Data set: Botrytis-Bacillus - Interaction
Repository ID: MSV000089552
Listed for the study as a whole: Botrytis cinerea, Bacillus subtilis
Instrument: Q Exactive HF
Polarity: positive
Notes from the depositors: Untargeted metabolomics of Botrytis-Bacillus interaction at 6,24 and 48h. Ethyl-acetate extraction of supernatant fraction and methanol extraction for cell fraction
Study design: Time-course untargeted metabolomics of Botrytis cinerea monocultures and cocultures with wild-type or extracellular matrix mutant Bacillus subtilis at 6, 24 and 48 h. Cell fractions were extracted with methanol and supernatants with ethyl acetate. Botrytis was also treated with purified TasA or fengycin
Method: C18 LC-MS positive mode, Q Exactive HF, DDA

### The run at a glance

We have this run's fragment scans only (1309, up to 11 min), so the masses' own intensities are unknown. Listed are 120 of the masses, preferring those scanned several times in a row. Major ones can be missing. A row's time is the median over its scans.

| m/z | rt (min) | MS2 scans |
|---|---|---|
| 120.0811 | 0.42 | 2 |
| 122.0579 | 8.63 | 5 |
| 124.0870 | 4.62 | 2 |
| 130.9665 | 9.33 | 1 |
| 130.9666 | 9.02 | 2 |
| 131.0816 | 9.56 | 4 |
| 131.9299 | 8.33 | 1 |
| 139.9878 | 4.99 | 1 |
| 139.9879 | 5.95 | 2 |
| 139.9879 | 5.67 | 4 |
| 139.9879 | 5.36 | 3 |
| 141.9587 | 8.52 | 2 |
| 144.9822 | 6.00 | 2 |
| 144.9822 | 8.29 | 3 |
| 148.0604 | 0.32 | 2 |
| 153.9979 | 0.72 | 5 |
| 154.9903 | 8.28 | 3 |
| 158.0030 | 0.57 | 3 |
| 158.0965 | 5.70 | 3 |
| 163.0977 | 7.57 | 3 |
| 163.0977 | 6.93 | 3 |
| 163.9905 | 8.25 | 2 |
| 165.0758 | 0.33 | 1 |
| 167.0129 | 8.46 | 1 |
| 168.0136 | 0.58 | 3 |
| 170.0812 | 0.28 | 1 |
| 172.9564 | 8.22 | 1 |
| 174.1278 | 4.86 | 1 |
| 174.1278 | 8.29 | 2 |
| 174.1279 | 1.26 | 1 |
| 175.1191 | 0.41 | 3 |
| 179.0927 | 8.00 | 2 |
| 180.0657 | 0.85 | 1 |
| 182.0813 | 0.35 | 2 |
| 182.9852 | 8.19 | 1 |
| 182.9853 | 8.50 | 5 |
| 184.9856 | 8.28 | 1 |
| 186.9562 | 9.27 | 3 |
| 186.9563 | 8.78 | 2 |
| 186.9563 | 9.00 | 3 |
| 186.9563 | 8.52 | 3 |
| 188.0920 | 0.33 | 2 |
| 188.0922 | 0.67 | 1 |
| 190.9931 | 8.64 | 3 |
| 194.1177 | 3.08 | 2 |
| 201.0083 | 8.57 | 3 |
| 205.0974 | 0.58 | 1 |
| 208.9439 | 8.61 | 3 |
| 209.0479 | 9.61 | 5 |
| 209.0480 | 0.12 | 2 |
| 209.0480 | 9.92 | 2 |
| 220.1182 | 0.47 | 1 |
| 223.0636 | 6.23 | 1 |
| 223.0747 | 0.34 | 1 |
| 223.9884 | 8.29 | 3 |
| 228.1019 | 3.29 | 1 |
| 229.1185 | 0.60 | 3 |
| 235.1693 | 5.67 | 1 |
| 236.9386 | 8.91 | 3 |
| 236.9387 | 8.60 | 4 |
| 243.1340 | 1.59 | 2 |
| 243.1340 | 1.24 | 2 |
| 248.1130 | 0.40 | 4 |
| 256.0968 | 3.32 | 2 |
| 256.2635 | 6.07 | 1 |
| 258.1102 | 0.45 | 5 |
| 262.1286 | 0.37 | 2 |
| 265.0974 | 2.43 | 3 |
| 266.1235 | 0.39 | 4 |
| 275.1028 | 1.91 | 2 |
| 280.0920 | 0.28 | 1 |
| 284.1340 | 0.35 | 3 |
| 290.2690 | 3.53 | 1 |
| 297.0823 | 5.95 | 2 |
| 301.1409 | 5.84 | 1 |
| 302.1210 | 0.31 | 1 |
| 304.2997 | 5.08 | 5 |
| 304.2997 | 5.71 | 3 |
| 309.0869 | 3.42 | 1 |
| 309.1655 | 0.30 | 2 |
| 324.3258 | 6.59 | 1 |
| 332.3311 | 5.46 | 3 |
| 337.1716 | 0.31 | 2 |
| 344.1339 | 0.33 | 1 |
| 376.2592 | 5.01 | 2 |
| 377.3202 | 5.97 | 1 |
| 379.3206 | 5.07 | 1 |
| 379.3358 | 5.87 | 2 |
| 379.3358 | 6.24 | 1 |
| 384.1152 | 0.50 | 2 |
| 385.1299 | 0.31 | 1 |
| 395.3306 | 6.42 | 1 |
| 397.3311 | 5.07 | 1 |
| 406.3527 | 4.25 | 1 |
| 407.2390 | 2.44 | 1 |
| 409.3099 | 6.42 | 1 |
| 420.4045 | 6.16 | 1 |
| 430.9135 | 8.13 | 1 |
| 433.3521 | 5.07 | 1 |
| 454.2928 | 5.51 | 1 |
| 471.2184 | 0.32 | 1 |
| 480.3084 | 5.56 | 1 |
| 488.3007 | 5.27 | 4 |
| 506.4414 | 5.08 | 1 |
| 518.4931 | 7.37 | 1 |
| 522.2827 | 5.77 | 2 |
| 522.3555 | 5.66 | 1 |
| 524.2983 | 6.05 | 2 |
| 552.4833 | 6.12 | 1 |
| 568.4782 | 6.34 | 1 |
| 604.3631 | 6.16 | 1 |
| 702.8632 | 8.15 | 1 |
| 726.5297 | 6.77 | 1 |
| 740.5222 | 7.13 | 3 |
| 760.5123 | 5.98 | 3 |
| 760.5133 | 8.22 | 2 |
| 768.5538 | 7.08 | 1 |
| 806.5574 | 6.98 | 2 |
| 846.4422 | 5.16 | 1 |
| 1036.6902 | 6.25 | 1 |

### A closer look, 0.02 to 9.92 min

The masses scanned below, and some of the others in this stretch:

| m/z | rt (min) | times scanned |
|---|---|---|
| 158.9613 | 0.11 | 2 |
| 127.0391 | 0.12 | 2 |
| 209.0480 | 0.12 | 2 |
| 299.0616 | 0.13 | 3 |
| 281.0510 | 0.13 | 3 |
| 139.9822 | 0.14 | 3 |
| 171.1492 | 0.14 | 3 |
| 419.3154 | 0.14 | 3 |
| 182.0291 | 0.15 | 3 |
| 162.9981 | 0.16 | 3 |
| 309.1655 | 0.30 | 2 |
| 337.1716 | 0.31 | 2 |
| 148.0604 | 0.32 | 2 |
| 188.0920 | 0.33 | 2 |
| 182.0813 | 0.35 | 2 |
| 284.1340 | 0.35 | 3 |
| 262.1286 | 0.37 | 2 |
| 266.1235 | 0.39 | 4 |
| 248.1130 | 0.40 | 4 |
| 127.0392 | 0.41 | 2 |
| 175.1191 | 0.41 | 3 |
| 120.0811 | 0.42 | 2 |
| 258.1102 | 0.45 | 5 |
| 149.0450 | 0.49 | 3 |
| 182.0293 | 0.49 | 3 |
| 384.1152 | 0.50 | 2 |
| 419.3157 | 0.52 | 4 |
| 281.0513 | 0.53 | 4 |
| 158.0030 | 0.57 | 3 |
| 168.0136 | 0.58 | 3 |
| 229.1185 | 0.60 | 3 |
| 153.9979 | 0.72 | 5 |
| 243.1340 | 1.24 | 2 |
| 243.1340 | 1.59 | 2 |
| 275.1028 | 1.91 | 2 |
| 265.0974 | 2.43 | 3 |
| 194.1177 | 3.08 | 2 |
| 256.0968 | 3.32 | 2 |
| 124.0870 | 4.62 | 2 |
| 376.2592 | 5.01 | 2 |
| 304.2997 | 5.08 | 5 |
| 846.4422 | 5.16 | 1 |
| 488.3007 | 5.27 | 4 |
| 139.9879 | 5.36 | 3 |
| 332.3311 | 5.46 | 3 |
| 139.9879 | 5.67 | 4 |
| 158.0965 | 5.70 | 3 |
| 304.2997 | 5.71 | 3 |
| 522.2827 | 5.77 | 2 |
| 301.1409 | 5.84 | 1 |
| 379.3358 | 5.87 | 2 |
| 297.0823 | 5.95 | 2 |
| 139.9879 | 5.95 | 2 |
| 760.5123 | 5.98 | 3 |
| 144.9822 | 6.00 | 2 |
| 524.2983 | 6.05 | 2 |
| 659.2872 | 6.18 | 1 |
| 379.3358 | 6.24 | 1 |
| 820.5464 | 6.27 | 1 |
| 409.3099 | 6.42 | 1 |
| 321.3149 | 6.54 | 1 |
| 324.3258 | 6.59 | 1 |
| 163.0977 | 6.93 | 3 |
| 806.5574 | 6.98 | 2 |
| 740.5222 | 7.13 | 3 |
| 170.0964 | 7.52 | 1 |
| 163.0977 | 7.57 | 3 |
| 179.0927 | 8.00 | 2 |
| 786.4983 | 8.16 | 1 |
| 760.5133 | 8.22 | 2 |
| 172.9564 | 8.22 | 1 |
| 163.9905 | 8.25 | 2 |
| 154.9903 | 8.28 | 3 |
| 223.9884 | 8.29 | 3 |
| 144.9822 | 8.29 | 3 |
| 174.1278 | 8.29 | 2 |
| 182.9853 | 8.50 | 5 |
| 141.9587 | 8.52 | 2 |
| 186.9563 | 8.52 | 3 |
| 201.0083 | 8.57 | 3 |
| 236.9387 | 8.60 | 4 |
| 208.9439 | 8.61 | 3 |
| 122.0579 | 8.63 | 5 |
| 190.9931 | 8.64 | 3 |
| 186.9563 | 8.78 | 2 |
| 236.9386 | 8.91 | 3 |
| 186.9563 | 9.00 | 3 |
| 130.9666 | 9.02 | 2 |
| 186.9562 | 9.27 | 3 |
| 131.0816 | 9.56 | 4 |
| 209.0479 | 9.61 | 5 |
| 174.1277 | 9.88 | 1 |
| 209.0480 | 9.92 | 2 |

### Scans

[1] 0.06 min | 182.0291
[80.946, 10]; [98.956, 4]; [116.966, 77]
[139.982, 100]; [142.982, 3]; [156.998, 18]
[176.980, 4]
Reads as inorganic or metal-containing ion. (p = 0.80)

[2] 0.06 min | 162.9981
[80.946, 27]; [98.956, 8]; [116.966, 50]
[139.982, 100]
Reads as inorganic or metal-containing ion. (p = 0.80)

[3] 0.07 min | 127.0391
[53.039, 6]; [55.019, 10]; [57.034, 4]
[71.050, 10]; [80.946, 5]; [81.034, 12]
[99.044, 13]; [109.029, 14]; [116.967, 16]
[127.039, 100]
Composition C6H7O3+; not identified further. (p = 1.00).
Peak assignments:
- 53.039: C4H5+ (C2H2O3 lost)
- 55.019: C3H3O+ (C3H4O2 lost)
- 57.034: C3H5O+ (C3H2O2 lost)
- 71.050: C4H7O+ (C2O2 lost)
- 81.034: C5H5O+ (CH2O2 lost)
- 99.044: C5H7O2+ (CO lost)
- 109.029: C6H5O2+ (H2O lost)
- 127.039: C6H7O3+ precursor

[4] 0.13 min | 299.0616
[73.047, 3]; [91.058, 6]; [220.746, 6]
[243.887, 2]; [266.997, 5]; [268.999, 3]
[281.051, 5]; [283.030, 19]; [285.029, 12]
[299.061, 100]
Reads as metal adduct ion. (p = 0.52)

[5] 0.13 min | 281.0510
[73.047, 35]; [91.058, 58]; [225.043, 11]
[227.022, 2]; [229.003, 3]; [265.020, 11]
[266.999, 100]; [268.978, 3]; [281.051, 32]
Reads as siloxane background ion. (p = 0.95)

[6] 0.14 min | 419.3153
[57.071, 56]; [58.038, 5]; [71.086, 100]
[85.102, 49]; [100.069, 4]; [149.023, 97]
C26H43O4+; most likely C26H42O4 as [M+H]+. No structure assigned. (p = 0.98). Likely class: Benzene and substituted derivatives.
Peak assignments:
- 57.071: C4H9+
- 71.086: C5H11+
- 85.102: C6H13+
- 149.023: C8H5O3+

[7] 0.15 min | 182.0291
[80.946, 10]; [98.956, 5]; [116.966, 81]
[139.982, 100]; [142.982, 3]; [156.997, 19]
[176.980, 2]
Reads as inorganic or metal-containing ion. (p = 0.80)

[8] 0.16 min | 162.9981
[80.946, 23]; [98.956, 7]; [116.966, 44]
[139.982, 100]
Reads as inorganic or metal-containing ion. (p = 0.80)

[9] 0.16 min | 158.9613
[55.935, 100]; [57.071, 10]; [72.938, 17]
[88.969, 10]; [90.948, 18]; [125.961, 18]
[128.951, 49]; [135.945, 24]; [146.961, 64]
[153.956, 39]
Reads as salt cluster ion. (p = 0.80)

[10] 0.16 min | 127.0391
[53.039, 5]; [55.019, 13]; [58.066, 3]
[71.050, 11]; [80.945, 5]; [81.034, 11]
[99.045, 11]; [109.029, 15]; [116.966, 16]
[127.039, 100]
Precursor loses H2O to 109.029, CO to 99.045, CH2O2 to 81.034, C2H2O3 to 53.039. Fragments with one fitting formula: 109.029 C6H5O2+, 99.045 C5H7O2+, 81.034 C5H5O+. Formula: undetermined. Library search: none.

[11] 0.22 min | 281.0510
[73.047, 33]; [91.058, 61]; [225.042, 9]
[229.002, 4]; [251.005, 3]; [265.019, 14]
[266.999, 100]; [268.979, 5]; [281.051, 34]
Reads as siloxane background ion. (p = 0.95)

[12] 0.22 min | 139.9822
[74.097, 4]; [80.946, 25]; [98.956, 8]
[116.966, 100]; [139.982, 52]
Reads as inorganic or metal-containing ion. (p = 0.80)

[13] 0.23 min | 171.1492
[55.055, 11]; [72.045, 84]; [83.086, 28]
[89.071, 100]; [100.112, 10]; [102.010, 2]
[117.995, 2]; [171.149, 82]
C9H19N2O+; most likely C9H18N2O as [M+H]+. No structure assigned. (p = 0.90).
Peak assignments:
- 55.055: C4H7+
- 72.045: C3H6NO+ (C6H13N lost)
- 83.086: C6H11+ (C3H8N2O lost)
- 89.071: C3H9N2O+ (C6H10 lost)
- 100.112: C6H14N+ (C3H5NO lost)
- 171.149: C9H19N2O+ precursor
Chance of each structure for C9H18N2O [M+H]+:
- 3-Cyclohexyl-1,1-dimethylurea, CN(C)C(=O)NC1CCCCC1: 0.28
- none of these: 0.72

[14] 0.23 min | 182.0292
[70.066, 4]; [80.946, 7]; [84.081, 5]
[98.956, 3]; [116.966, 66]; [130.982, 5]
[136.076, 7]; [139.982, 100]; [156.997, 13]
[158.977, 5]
Reads as inorganic or metal-containing ion. (p = 0.80)

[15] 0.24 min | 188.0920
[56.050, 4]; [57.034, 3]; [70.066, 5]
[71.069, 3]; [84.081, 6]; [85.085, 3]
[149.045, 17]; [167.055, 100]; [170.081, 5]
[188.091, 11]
Reads as siloxane background ion. (p = 0.95)

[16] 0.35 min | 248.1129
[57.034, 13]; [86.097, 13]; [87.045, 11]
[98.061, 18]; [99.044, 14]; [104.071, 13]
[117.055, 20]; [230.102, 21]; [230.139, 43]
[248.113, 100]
Composition C10H18NO6+; not identified further. (p = 1.00).
Peak assignments:
- 57.034: C3H5O+
- 86.097: C5H12N+
- 87.045: C4H7O2+
- 98.061: C5H8NO+
- 99.044: C5H7O2+
- 104.071: C4H10NO2+
- 117.055: C5H9O3+
- 230.102: C10H16NO5+ (H2O lost)
- 248.113: C10H18NO6+ precursor

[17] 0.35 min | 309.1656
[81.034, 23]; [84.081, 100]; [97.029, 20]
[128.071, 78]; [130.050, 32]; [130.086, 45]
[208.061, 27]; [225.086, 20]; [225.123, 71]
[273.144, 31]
[M+H]+ of C12H24N2O7, probably fructosyl-lysine, NC(CCCCNCC(=O)C(O)C(O)C(O)CO)C(=O)O. (p = 0.79). Likely class: Carboxylic acids and derivatives.
Peak assignments:
- 81.034: C5H5O+
- 84.081: C5H10N+
- 97.029: C5H5O2+
- 128.071: C6H10NO2+
- 130.050: C5H8NO3+
- 130.086: C6H12NO2+
- 225.123: C11H17N2O3+
- 273.144: C12H21N2O5+ (2 H2O lost)
Chance of each structure for C12H24N2O7 [M+H]+:
- fructosyl-lysine, NC(CCCCNCC(=O)C(O)C(O)C(O)CO)C(=O)O: 0.79
- none of these: 0.21

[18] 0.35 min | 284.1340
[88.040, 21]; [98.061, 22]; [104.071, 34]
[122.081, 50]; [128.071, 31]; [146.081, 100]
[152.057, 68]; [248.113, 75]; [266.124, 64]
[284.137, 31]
Likely O=CC(NCC(O)C(O)CO)C(O)C(O)C(O)CO or a close isomer (C10H21NO8, [M+H]+). (p = 0.80).
Peak assignments:
- 88.040: C3H6NO2+
- 98.061: C5H8NO+
- 104.071: C4H10NO2+
- 122.081: C4H12NO3+
- 128.071: C6H10NO2+
- 146.081: C6H12NO3+
- 248.113: C10H18NO6+ (2 H2O lost)
- 266.124: C10H20NO7+ (H2O lost)
- 284.137: C10H22NO8+ precursor
Chance of each structure for C10H21NO8 [M+H]+:
- O=CC(NCC(O)C(O)CO)C(O)C(O)C(O)CO: 0.13
- O=C(CNC(CO)(CO)CO)C(O)C(O)C(O)CO (in silico): 0.06
- none of these: 0.81

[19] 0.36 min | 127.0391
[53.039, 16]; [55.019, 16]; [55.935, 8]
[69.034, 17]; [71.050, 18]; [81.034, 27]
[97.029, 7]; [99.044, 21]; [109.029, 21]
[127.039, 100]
Precursor loses H2O to 109.029, CO to 99.044, CH2O2 to 81.034, C2H2O3 to 53.039. Fragments with one fitting formula: 109.029 C6H5O2+, 99.044 C5H7O2+, 97.029 C5H5O2+, 81.034 C5H5O+. Formula: undetermined. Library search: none.

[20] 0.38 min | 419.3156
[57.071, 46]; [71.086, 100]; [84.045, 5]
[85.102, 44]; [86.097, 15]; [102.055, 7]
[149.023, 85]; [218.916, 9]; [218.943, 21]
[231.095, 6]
Fragments with one fitting formula: 149.023 C8H5O3+, 102.055 C4H8NO2+, 86.097 C5H12N+, 85.102 C6H13+, 71.086 C5H11+. Possible markers: 149.023 (phthalate), 86.097 (leucine or isoleucine immonium). Formula: undetermined. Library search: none.

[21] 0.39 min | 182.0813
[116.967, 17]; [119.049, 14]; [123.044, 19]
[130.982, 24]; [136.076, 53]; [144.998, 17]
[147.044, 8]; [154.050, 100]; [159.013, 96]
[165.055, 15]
[M+H]+ of C9H11NO3, probably Tyrosine, NC(Cc1ccc(O)cc1)C(=O)O. (p = 0.74). Likely class: Carboxylic acids and derivatives.
Peak assignments:
- 119.049: C8H7O+ (CH5NO2 lost)
- 123.044: C7H7O2+ (C2H5NO lost)
- 136.076: C8H10NO+ tyrosine immonium
- 147.044: C9H7O2+ (H2O + NH3 lost)
- 154.050: C7H8NO3+ (C2H4 lost)
- 165.055: C9H9O3+ (NH3 lost)
Chance of each structure for C9H11NO3 [M+H]+:
- Tyrosine, NC(Cc1ccc(O)cc1)C(=O)O: 0.74
- none of these: 0.26

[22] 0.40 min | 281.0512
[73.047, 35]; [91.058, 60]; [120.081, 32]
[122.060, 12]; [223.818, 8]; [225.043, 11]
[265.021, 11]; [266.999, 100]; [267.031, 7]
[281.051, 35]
Reads as siloxane background ion. (p = 0.95)

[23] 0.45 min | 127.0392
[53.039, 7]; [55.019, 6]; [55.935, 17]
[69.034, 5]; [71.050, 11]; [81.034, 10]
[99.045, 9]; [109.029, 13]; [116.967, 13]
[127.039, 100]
Composition C6H7O3+; not identified further. (p = 1.00).
Peak assignments:
- 53.039: C4H5+ (C2H2O3 lost)
- 55.019: C3H3O+ (C3H4O2 lost)
- 69.034: C4H5O+ (C2H2O2 lost)
- 71.050: C4H7O+ (C2O2 lost)
- 81.034: C5H5O+ (CH2O2 lost)
- 99.045: C5H7O2+ (CO lost)
- 109.029: C6H5O2+ (H2O lost)
- 127.039: C6H7O3+ precursor

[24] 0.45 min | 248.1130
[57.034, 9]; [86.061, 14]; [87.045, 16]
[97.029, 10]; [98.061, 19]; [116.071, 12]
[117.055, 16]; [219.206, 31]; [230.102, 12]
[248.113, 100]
Comes out with scan 18, and the two masses fit one molecule, C10H21NO8, as [M+H]+ there and [M+H-2H2O]+ here. So this ion is probably C10H18NO6+.
Peak assignments:
- 57.034: C3H5O+
- 86.061: C4H8NO+
- 87.045: C4H7O2+
- 97.029: C5H5O2+
- 98.061: C5H8NO+
- 116.071: C5H10NO2+
- 117.055: C5H9O3+
- 248.113: C10H18NO6+ precursor
Chance of each structure for C10H17NO6 [M+H]+:
- 2-[(3-carboxypropylamino)methyl]-2-ethylpropanedioic acid, CCC(CNCCCC(=O)O)(C(=O)O)C(=O)O: 0.22
- C=CC(=O)N(C)C1OC(CO)C(O)C(O)C1O: 0.10
- none of these: 0.68

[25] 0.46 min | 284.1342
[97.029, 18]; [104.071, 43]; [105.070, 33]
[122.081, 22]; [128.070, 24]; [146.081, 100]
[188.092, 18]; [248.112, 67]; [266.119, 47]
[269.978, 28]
Likely O=CC(NCC(O)C(O)CO)C(O)C(O)C(O)CO or a close isomer (C10H21NO8, [M+H]+). (p = 0.78). Likely class: Organooxygen compounds.
Peak assignments:
- 97.029: C5H5O2+
- 104.071: C4H10NO2+
- 105.070: C8H9+
- 122.081: C4H12NO3+
- 128.070: C6H10NO2+
- 146.081: C6H12NO3+
- 188.092: C8H14NO4+
- 248.112: C10H18NO6+ (2 H2O lost)
Chance of each structure for C10H21NO8 [M+H]+:
- O=CC(NCC(O)C(O)CO)C(O)C(O)C(O)CO: 0.13
- O=C(CNC(CO)(CO)CO)C(O)C(O)C(O)CO (in silico): 0.06
- none of these: 0.81

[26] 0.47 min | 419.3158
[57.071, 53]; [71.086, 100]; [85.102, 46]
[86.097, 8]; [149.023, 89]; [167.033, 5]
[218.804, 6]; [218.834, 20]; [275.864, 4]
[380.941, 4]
C26H43O4+; most likely C26H42O4 as [M+H]+. No structure assigned. (p = 0.96). Likely class: Benzene and substituted derivatives.
Peak assignments:
- 57.071: C4H9+
- 71.086: C5H11+
- 85.102: C6H13+
- 149.023: C8H5O3+

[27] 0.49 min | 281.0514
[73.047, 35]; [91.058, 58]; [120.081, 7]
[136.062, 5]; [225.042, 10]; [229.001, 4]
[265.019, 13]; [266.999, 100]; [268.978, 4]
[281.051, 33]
Reads as siloxane background ion. (p = 0.95)

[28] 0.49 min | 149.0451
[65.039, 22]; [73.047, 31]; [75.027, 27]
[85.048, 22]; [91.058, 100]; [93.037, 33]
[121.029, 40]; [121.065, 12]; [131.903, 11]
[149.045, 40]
Formula: undetermined. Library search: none.

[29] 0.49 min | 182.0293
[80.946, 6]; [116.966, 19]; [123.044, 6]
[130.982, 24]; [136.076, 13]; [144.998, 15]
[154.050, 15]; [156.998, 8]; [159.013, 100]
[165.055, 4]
Reads as inorganic or metal-containing ion. This scan alone may not settle the call. (p = 0.78)

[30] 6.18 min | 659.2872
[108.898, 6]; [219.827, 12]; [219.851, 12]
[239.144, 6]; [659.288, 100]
Ion formula probably C33H50NaO8P2+. This ion alone may not settle the call.

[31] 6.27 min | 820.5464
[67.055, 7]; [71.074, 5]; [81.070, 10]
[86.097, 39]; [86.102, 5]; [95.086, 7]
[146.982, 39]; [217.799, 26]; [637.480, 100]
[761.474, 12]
C44H80NNaO9P+; most likely C44H80NO9P as [M+Na]+. No structure assigned. (p = 0.72).
Peak assignments:
- 67.055: C5H7+
- 81.070: C6H9+
- 86.097: C5H12N+
- 95.086: C7H11+
- 146.982: C2H5NaO4P+
- 761.474: C41H71NaO9P+ (C3H9N lost)

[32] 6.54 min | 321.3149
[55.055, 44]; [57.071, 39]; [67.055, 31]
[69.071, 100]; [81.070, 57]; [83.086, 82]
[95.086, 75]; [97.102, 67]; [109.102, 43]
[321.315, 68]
C22H41O+; most likely C22H42O2 as [M+H-H2O]+. No structure assigned. (p = 0.86). Likely class: Fatty Acyls.
Peak assignments:
- 55.055: C4H7+
- 57.071: C4H9+
- 67.055: C5H7+
- 69.071: C5H9+
- 81.070: C6H9+
- 83.086: C6H11+
- 95.086: C7H11+
- 97.102: C7H13+
- 109.102: C8H13+
- 321.315: C22H41O+ precursor

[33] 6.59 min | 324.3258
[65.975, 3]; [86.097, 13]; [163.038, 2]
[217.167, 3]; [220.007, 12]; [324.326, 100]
Ion formula probably C21H42NO+.

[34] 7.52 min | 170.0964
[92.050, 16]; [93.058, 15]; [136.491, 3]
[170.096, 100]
Composition C12H12N+; not identified further. (p = 1.00).
Peak assignments:
- 92.050: C6H6N+ (C6H6 lost)
- 93.058: C6H7N+•
- 170.096: C12H12N+ precursor

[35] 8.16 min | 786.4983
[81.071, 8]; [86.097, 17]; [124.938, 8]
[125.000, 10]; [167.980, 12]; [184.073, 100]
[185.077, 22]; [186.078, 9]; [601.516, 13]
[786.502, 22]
Fragments with one fitting formula: 86.097 C5H12N+, 81.071 C6H9+. Formula: undetermined. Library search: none.

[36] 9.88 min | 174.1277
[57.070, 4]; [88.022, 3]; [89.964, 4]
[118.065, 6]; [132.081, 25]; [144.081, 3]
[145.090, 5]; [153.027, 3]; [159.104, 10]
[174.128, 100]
C12H16N+; most likely C12H15N as [M+H]+. No structure assigned. (p = 0.79).
Peak assignments:
- 57.070: C4H9+
- 118.065: C8H8N+ (C4H8 lost)
- 132.081: C9H10N+ (C3H6 lost)
- 144.081: C10H10N+ (C2H6 lost)
- 145.090: C10H11N+•
- 159.104: C11H13N+•
- 174.128: C12H16N+ precursor
Chance of each structure for C12H15N [M+H]+:
- 2,2,4-Trimethyl-1,2-dihydroquinoline, CC1=CC(C)(C)Nc2ccccc21: 0.46
- 3-tert-butyl-1H-indole, CC(C)(C)c1c[nH]c2ccccc12: 0.06
- 2-tert-butyl-3H-indole, CC(C)(C)C1=Nc2ccccc2C1: 0.04
- none of these: 0.44

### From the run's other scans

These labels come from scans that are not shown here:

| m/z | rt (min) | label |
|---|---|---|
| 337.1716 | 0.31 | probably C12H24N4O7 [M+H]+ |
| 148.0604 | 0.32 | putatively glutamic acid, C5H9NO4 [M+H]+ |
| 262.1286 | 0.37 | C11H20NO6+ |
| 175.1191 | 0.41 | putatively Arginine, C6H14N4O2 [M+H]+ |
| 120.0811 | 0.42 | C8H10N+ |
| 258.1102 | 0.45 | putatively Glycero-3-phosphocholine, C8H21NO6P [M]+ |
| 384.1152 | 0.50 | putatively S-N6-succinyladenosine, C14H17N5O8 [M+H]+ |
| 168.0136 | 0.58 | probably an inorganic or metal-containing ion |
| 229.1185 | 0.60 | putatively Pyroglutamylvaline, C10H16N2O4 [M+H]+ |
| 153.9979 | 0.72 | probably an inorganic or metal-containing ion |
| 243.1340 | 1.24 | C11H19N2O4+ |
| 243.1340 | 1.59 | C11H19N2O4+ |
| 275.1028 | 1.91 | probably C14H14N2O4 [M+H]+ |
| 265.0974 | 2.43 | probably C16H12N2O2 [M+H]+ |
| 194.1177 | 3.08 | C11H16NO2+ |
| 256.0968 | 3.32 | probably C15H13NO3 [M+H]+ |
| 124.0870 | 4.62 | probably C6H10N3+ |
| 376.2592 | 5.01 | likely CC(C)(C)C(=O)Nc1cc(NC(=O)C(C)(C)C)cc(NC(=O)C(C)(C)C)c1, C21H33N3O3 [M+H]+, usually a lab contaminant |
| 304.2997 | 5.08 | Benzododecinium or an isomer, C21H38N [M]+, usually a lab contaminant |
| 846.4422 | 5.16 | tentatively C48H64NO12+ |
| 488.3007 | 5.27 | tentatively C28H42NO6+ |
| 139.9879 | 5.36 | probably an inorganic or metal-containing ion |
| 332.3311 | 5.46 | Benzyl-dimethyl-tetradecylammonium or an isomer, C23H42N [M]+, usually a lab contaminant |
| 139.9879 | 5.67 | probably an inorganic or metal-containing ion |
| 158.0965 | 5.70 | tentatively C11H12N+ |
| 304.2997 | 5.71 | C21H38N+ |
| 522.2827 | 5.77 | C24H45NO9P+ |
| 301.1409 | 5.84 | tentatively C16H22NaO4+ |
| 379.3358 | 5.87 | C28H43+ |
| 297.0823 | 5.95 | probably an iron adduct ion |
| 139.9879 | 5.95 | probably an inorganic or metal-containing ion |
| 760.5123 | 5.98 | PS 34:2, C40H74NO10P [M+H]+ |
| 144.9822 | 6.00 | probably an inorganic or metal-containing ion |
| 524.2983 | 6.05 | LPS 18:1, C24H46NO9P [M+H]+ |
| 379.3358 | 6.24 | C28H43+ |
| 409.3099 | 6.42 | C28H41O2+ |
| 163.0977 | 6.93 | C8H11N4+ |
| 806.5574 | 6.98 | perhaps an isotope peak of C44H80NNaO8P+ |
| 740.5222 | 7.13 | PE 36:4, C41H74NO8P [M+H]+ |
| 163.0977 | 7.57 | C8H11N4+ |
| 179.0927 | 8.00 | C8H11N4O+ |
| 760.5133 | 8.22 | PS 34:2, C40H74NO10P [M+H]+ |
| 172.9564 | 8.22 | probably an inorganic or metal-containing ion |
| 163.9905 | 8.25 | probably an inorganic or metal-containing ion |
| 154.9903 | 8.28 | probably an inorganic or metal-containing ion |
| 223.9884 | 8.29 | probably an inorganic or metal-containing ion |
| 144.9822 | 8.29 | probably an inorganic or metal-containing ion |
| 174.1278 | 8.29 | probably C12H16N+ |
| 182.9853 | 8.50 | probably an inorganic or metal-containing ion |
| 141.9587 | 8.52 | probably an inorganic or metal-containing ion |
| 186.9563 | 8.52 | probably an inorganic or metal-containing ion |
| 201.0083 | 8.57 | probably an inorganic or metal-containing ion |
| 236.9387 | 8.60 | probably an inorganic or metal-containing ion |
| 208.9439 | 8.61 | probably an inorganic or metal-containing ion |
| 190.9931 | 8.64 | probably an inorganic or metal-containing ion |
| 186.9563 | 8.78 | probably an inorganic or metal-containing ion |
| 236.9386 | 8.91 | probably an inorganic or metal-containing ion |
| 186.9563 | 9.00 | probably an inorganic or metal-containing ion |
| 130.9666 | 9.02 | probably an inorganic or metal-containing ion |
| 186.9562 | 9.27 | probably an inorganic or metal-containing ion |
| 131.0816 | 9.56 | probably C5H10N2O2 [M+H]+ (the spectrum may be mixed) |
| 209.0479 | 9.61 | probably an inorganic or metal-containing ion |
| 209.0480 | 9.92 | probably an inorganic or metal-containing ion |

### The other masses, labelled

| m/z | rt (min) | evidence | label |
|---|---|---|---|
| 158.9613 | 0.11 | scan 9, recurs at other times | probably a salt cluster ion (perhaps background, or a peak's tail) |
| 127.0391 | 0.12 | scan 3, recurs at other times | C6H7O3+ (perhaps background, or a peak's tail) |
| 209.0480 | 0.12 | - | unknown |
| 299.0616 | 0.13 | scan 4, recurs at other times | probably a metal adduct ion (perhaps background, or a peak's tail) |
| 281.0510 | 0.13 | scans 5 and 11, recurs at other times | probably a siloxane background ion (perhaps background, or a peak's tail) |
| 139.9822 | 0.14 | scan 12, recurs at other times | probably an inorganic or metal-containing ion (perhaps background, or a peak's tail) |
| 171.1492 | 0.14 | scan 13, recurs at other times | probably C9H18N2O [M+H]+ (perhaps background, or a peak's tail) |
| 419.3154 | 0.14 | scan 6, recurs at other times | probably C26H42O4 [M+H]+ (perhaps background, or a peak's tail) |
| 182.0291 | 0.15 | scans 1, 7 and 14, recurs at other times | probably an inorganic or metal-containing ion (perhaps background, or a peak's tail) |
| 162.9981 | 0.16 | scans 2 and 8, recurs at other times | probably an inorganic or metal-containing ion (perhaps background, or a peak's tail) |
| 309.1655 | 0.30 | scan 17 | likely fructosyl-lysine, C12H24N2O7 [M+H]+ |
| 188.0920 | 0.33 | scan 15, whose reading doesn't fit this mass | unknown |
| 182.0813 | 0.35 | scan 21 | likely Tyrosine, C9H11NO3 [M+H]+ |
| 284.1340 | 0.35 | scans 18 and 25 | likely O=CC(NCC(O)C(O)CO)C(O)C(O)C(O)CO or an isomer, C10H21NO8 [M+H]+ |
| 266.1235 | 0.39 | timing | probably [M+H-H2O]+ of the molecule that gives 284.1340 (likely O=CC(NCC(O)C(O)CO)C(O)C(O)C(O)CO or an isomer) |
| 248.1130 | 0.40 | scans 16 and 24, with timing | probably [M+H-2H2O]+ of the molecule that gives 284.1340 (likely O=CC(NCC(O)C(O)CO)C(O)C(O)C(O)CO or an isomer) |
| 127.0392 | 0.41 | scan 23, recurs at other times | C6H7O3+ (perhaps background, or a peak's tail) |
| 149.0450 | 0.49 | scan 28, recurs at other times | unknown (perhaps background, or a peak's tail) |
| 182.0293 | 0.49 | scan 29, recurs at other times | probably an inorganic or metal-containing ion (perhaps background, or a peak's tail) |
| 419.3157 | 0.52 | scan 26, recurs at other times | probably C26H42O4 [M+H]+ (perhaps background, or a peak's tail) |
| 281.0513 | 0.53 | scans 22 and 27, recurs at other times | probably a siloxane background ion (perhaps background, or a peak's tail) |
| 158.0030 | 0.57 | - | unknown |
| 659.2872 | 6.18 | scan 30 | tentatively C33H50NaO8P2+ |
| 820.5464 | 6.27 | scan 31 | probably C44H80NO9P [M+Na]+ |
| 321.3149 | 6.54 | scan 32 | probably C22H42O2 [M+H-H2O]+ |
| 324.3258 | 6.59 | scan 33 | tentatively C21H42NO+ |
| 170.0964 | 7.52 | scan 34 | C12H12N+ |
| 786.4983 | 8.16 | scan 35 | unknown |
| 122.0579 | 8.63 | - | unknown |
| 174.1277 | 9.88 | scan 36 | probably C12H15N [M+H]+ |

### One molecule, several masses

- At 0.35 min, 3 masses probably come from one molecule, likely O=CC(NCC(O)C(O)CO)C(O)C(O)C(O)CO or an isomer (C10H21NO8): 284.1340 [M+H]+, 266.1235 [M+H-H2O]+ and 248.1130 [M+H-2H2O]+.